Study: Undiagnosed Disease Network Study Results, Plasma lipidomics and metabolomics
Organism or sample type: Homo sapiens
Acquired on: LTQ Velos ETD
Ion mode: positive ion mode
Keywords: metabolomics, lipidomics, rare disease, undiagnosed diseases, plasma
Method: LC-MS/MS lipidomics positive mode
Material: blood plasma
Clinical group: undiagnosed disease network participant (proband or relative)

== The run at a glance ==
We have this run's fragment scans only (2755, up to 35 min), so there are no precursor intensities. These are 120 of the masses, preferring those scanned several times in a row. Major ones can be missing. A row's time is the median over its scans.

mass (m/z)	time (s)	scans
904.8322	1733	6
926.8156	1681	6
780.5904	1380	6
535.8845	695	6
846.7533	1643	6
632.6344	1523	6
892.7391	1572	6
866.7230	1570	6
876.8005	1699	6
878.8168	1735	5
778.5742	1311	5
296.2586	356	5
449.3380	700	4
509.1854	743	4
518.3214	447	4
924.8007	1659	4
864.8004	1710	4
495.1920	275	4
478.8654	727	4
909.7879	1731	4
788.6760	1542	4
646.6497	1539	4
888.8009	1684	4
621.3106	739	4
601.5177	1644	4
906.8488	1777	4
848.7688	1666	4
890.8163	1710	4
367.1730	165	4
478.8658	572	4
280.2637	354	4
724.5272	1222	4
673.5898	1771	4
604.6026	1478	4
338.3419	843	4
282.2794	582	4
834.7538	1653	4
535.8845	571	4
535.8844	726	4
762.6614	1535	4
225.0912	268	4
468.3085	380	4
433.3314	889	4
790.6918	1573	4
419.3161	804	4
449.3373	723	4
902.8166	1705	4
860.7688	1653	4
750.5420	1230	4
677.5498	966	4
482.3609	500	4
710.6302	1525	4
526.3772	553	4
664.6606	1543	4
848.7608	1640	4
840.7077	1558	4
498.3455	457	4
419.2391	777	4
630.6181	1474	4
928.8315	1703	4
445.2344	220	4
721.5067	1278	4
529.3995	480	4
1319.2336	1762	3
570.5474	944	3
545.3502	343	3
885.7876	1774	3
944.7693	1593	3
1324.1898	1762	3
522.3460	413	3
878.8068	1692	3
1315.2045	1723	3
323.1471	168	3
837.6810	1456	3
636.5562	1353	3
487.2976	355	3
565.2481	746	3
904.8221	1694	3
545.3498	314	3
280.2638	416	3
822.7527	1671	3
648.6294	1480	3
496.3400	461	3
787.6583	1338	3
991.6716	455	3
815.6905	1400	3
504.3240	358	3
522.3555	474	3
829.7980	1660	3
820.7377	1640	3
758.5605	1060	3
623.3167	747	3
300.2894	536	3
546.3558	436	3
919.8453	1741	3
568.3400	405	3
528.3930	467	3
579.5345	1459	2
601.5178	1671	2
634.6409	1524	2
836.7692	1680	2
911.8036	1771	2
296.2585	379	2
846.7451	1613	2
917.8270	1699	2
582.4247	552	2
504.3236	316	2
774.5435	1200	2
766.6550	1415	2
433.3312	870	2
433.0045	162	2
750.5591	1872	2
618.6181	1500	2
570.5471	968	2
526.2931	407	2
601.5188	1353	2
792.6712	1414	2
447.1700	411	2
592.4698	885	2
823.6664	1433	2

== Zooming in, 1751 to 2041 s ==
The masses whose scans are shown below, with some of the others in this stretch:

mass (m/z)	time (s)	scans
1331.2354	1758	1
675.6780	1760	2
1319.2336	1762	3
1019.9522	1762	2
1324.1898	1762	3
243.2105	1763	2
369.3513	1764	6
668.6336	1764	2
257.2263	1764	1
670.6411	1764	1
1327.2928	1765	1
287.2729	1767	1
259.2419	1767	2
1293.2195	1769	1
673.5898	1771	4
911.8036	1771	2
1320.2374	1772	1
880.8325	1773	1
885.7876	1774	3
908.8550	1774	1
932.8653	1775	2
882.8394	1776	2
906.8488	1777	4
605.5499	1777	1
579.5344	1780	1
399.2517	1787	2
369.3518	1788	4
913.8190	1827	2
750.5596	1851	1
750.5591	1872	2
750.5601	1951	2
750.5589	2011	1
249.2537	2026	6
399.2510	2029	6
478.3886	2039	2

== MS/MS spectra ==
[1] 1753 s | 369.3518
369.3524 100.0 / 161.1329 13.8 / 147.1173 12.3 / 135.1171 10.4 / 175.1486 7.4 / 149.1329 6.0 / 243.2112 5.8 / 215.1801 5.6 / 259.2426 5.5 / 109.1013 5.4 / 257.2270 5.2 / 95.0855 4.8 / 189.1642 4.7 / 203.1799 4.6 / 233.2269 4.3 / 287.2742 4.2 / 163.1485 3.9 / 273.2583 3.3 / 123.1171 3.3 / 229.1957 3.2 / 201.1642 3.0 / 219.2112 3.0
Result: The ion is C27H45+. Estimated probability 1.00.
Peak formulas, by exact mass:
95.0855 C7H11+
109.1013 C8H13+
123.1171 C9H15+
135.1171 C10H15+
147.1173 C11H15+
149.1329 C11H17+
161.1329 C12H17+
163.1485 C12H19+
175.1486 C13H19+
189.1642 C14H21+
201.1642 C15H21+
203.1799 C15H23+
215.1801 C16H23+
219.2112 C16H27+
229.1957 C17H25+
233.2269 C17H29+
243.2112 C18H27+
257.2270 C19H29+
259.2426 C19H31+
273.2583 C20H33+
287.2742 C21H35+
369.3524 C27H45+ precursor

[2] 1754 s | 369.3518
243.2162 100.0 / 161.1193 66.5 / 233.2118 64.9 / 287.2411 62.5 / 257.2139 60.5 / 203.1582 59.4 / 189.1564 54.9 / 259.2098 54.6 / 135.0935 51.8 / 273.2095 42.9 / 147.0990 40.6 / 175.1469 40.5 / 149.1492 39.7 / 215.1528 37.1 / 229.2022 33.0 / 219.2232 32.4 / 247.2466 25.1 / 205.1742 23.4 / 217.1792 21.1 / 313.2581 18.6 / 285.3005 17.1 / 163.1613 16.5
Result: Tentative composition C27H45+. A better scan would help confirm this. Some main peaks are unassigned, so the spectrum may be mixed.

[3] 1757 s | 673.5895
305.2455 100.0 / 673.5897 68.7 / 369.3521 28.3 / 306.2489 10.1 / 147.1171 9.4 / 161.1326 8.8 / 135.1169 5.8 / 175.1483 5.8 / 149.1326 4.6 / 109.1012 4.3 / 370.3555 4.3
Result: Likely formula C45H78O2 ([M+Na]+, ion C45H78NaO2+). Estimated probability 0.97. Likely class: Steroids and steroid derivatives.
Peak formulas, by exact mass:
109.1012 C8H13+
135.1169 C10H15+
147.1171 C11H15+
149.1326 C11H17+
161.1326 C12H17+
175.1483 C13H19+
305.2455 C18H34NaO2+
369.3521 C27H45+
673.5897 C45H78NaO2+ precursor

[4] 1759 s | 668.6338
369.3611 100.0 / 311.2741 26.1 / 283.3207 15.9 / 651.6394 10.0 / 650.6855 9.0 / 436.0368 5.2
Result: Tentative composition C45H82NO2+. Estimated probability 0.84.
Peak formulas, by exact mass:
311.2741 C23H35+

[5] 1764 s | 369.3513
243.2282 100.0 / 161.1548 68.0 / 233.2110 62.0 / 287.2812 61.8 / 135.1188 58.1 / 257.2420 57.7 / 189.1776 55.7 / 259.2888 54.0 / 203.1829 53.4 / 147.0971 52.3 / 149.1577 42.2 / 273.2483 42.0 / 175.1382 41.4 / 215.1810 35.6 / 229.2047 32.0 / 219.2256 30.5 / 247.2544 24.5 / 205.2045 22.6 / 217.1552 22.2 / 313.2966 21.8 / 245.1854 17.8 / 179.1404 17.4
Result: Tentative composition C27H45+. A better scan would help confirm this. Some main peaks are unassigned, so the spectrum may be mixed.

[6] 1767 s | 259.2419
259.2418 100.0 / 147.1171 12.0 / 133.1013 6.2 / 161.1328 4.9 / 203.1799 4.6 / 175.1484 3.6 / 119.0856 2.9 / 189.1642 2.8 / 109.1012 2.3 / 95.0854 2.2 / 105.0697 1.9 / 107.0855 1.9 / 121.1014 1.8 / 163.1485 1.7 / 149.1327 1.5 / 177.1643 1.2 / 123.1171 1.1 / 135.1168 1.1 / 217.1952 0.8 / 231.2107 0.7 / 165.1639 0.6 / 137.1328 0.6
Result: The ion is C19H31+. Estimated probability 0.95.
Peak formulas, by exact mass:
95.0854 C7H11+
105.0697 C8H9+
107.0855 C8H11+
109.1012 C8H13+
119.0856 C9H11+
121.1014 C9H13+
123.1171 C9H15+
133.1013 C10H13+
135.1168 C10H15+
137.1328 C10H17+
147.1171 C11H15+
149.1327 C11H17+
161.1328 C12H17+
163.1485 C12H19+
165.1639 C12H21+
175.1484 C13H19+
177.1643 C13H21+
189.1642 C14H21+
203.1799 C15H23+
217.1952 C16H25+
231.2107 C17H27+
259.2418 C19H31+ precursor

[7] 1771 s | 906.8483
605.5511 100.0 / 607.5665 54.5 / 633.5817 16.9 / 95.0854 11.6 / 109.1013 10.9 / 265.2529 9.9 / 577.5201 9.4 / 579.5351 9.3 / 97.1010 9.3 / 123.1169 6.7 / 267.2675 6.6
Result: triacylglycerol; TG 54:1; C57H108O6; [M+NH4]+. Only the total of carbons and double bonds is known.
Peak formulas, by exact mass:
95.0854 C7H11+
97.1010 C7H13+
109.1013 C8H13+
123.1169 C9H15+
265.2529 C18H33O+
267.2675 C18H35O+
577.5201 C37H69O4+
579.5351 C37H71O4+
605.5511 C39H73O4+
607.5665 C39H75O4+
633.5817 C41H77O4+

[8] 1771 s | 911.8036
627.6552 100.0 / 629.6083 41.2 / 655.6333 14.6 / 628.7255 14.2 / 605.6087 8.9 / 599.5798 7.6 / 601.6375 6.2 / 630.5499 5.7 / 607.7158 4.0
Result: Tentative composition C59H107O6+. A better scan would help confirm this.

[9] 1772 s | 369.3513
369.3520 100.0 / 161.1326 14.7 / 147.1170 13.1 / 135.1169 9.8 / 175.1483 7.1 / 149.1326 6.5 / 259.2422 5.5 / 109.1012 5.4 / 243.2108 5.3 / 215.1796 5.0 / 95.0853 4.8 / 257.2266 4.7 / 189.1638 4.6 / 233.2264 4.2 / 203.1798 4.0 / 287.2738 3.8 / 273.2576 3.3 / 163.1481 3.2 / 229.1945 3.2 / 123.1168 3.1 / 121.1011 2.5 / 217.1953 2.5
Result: The ion is C27H45+. Estimated probability 1.00.
Peak formulas, by exact mass:
95.0853 C7H11+
109.1012 C8H13+
121.1011 C9H13+
123.1168 C9H15+
135.1169 C10H15+
147.1170 C11H15+
149.1326 C11H17+
161.1326 C12H17+
163.1481 C12H19+
175.1483 C13H19+
189.1638 C14H21+
203.1798 C15H23+
215.1796 C16H23+
217.1953 C16H25+
229.1945 C17H25+
233.2264 C17H29+
243.2108 C18H27+
257.2266 C19H29+
259.2422 C19H31+
273.2576 C20H33+
287.2738 C21H35+
369.3520 C27H45+ precursor

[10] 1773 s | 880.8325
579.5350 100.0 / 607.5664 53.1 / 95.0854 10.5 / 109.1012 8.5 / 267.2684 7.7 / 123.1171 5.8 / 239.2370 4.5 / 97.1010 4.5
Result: triacylglycerol; TG 52:0; C55H106O6; [M+NH4]+. Only the total of carbons and double bonds is known.
Peak formulas, by exact mass:
95.0854 C7H11+
97.1010 C7H13+
109.1012 C8H13+
123.1171 C9H15+
239.2370 C16H31O+
267.2684 C18H35O+
579.5350 C37H71O4+
607.5664 C39H75O4+

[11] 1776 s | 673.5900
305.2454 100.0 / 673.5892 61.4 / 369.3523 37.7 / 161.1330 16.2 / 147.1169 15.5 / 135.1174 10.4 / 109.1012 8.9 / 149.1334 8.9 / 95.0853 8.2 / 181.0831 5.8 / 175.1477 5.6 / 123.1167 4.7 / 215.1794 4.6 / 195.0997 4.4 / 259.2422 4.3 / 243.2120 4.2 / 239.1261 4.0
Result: Likely formula C45H78O2 ([M+Na]+, ion C45H78NaO2+). Estimated probability 0.93. Likely class: Steroids and steroid derivatives.
Peak formulas, by exact mass:
95.0853 C7H11+
109.1012 C8H13+
123.1167 C9H15+
135.1174 C10H15+
147.1169 C11H15+
149.1334 C11H17+
161.1330 C12H17+
175.1477 C13H19+
215.1794 C16H23+
259.2422 C19H31+
305.2454 C18H34NaO2+
369.3523 C27H45+
673.5892 C45H78NaO2+ precursor

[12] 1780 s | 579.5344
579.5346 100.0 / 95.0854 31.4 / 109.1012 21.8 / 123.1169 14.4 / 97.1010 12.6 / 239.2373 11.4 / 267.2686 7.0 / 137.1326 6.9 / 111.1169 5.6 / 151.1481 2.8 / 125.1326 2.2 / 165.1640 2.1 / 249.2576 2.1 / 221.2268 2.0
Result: The ion is C37H71O4+. Estimated probability 1.00.
Peak formulas, by exact mass:
95.0854 C7H11+
97.1010 C7H13+
109.1012 C8H13+
111.1169 C8H15+
123.1169 C9H15+
125.1326 C9H17+
137.1326 C10H17+
151.1481 C11H19+
165.1640 C12H21+
221.2268 C16H29+
239.2373 C16H31O+
249.2576 C18H33+
267.2686 C18H35O+
579.5346 C37H71O4+ precursor

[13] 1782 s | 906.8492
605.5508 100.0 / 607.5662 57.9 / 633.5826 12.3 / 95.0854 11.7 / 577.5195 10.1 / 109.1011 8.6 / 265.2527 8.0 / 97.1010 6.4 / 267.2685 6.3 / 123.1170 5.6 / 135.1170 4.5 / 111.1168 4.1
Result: Level 3: TG 54:1 | C57H108O6 | [M+NH4]+. Sum composition; the individual chains are not resolved.
Peak formulas, by exact mass:
95.0854 C7H11+
97.1010 C7H13+
109.1011 C8H13+
111.1168 C8H15+
123.1170 C9H15+
135.1170 C10H15+
265.2527 C18H33O+
267.2685 C18H35O+
577.5195 C37H69O4+
605.5508 C39H73O4+
607.5662 C39H75O4+
633.5826 C41H77O4+

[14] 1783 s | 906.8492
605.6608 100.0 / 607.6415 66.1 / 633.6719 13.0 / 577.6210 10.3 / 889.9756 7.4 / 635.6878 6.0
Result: Likely formula C57H108O6 ([M+NH4]+, ion C57H112NO6+). Estimated probability 0.90.
Peak formulas, by exact mass:
605.6608 C42H85O+

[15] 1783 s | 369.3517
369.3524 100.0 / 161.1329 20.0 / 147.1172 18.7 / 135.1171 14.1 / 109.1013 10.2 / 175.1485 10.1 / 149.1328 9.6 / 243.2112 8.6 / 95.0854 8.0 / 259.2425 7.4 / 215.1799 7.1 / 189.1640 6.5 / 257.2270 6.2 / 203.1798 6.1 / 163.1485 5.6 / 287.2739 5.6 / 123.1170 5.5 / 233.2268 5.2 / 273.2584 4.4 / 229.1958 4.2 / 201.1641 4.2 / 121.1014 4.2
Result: The ion is C27H45+. Estimated probability 1.00.
Peak formulas, by exact mass:
95.0854 C7H11+
109.1013 C8H13+
121.1014 C9H13+
123.1170 C9H15+
135.1171 C10H15+
147.1172 C11H15+
149.1328 C11H17+
161.1329 C12H17+
163.1485 C12H19+
175.1485 C13H19+
189.1640 C14H21+
201.1641 C15H21+
203.1798 C15H23+
215.1799 C16H23+
229.1958 C17H25+
233.2268 C17H29+
243.2112 C18H27+
257.2270 C19H29+
259.2425 C19H31+
273.2584 C20H33+
287.2739 C21H35+
369.3524 C27H45+ precursor

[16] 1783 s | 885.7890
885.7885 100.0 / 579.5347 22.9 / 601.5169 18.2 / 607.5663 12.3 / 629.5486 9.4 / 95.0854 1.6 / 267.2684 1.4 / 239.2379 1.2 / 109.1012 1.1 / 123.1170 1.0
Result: Comes out with scan 10, and together they fit one molecule, C55H106O6, as [M+NH4]+ there and [M+Na]+ here. The ion is then C55H106NaO6+.
Peak formulas, by exact mass:
95.0854 C7H11+
109.1012 C8H13+
123.1170 C9H15+
239.2379 C16H31O+
267.2684 C18H35O+
601.5169 C37H70NaO4+
607.5663 C39H75O4+
629.5486 C39H74NaO4+
885.7885 C55H106NaO6+ precursor

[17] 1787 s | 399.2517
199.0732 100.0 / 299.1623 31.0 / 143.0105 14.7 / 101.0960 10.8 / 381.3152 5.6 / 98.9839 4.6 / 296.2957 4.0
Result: Level 3: C18H39O7P | [M+H]+ | Tri(butoxyethyl)phosphate or isomer | O=P(OCCOCCCC)(OCCOCCCC)OCCOCCCC.
Peak formulas, by exact mass:
98.9839 H4O4P+
101.0960 C6H13O+
143.0105 C2H8O5P+
199.0732 C6H16O5P+
299.1623 C12H28O6P+

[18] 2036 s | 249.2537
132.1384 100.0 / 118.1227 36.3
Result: By mass alone: 132.1384 C7H18NO+, 118.1227 C6H16NO+.

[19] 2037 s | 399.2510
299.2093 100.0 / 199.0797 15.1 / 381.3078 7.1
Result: The ion is C18H40O7P+. A better scan would help confirm this.

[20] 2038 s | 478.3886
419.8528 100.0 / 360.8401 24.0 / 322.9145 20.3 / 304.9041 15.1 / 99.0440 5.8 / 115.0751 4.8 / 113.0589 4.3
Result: Tentative composition C29H52NO4+. A better scan would help confirm this. Some main peaks are unassigned, so the spectrum may be mixed.

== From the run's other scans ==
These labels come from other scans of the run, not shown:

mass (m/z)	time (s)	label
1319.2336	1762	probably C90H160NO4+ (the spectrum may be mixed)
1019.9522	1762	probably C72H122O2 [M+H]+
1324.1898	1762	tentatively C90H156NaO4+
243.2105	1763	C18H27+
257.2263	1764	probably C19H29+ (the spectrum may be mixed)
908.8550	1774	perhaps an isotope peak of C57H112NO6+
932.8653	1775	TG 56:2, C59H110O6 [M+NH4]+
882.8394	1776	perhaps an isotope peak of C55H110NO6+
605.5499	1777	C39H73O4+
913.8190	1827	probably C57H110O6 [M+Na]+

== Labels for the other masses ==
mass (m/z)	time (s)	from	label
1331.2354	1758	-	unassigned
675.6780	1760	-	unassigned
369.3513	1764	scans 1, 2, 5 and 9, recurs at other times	C27H45+ (perhaps background, or a peak's tail)
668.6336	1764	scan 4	tentatively C45H82NO2+
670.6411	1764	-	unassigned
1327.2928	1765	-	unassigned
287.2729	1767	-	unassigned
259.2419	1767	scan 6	C19H31+
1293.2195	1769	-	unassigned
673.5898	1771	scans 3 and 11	probably C45H78O2 [M+Na]+
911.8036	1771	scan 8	tentatively C59H107O6+
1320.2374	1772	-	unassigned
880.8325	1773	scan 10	TG 52:0, C55H106O6 [M+NH4]+
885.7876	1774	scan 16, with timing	probably [M+Na]+ of the molecule that gives 880.8325 (TG 52:0)
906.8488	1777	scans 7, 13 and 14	TG 54:1, C57H108O6 [M+NH4]+
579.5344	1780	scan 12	C37H71O4+
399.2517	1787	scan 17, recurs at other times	tentatively Tri(butoxyethyl)phosphate or an isomer, C18H39O7P [M+H]+, usually a lab contaminant (perhaps background, or a peak's tail)
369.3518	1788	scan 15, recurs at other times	C27H45+ (perhaps background, or a peak's tail)
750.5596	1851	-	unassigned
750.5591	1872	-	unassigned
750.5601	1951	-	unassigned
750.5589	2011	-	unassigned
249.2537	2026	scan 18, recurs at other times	unassigned (perhaps background, or a peak's tail)
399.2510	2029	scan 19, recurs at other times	probably C18H40O7P+ (perhaps background, or a peak's tail)
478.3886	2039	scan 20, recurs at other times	tentatively C29H52NO4+ (the spectrum may be mixed) (perhaps background, or a peak's tail)

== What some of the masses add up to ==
- At 1773 s, 2 masses probably come from one molecule, TG 52:0 (C55H106O6): 880.8325 [M+NH4]+ and 885.7876 [M+Na]+.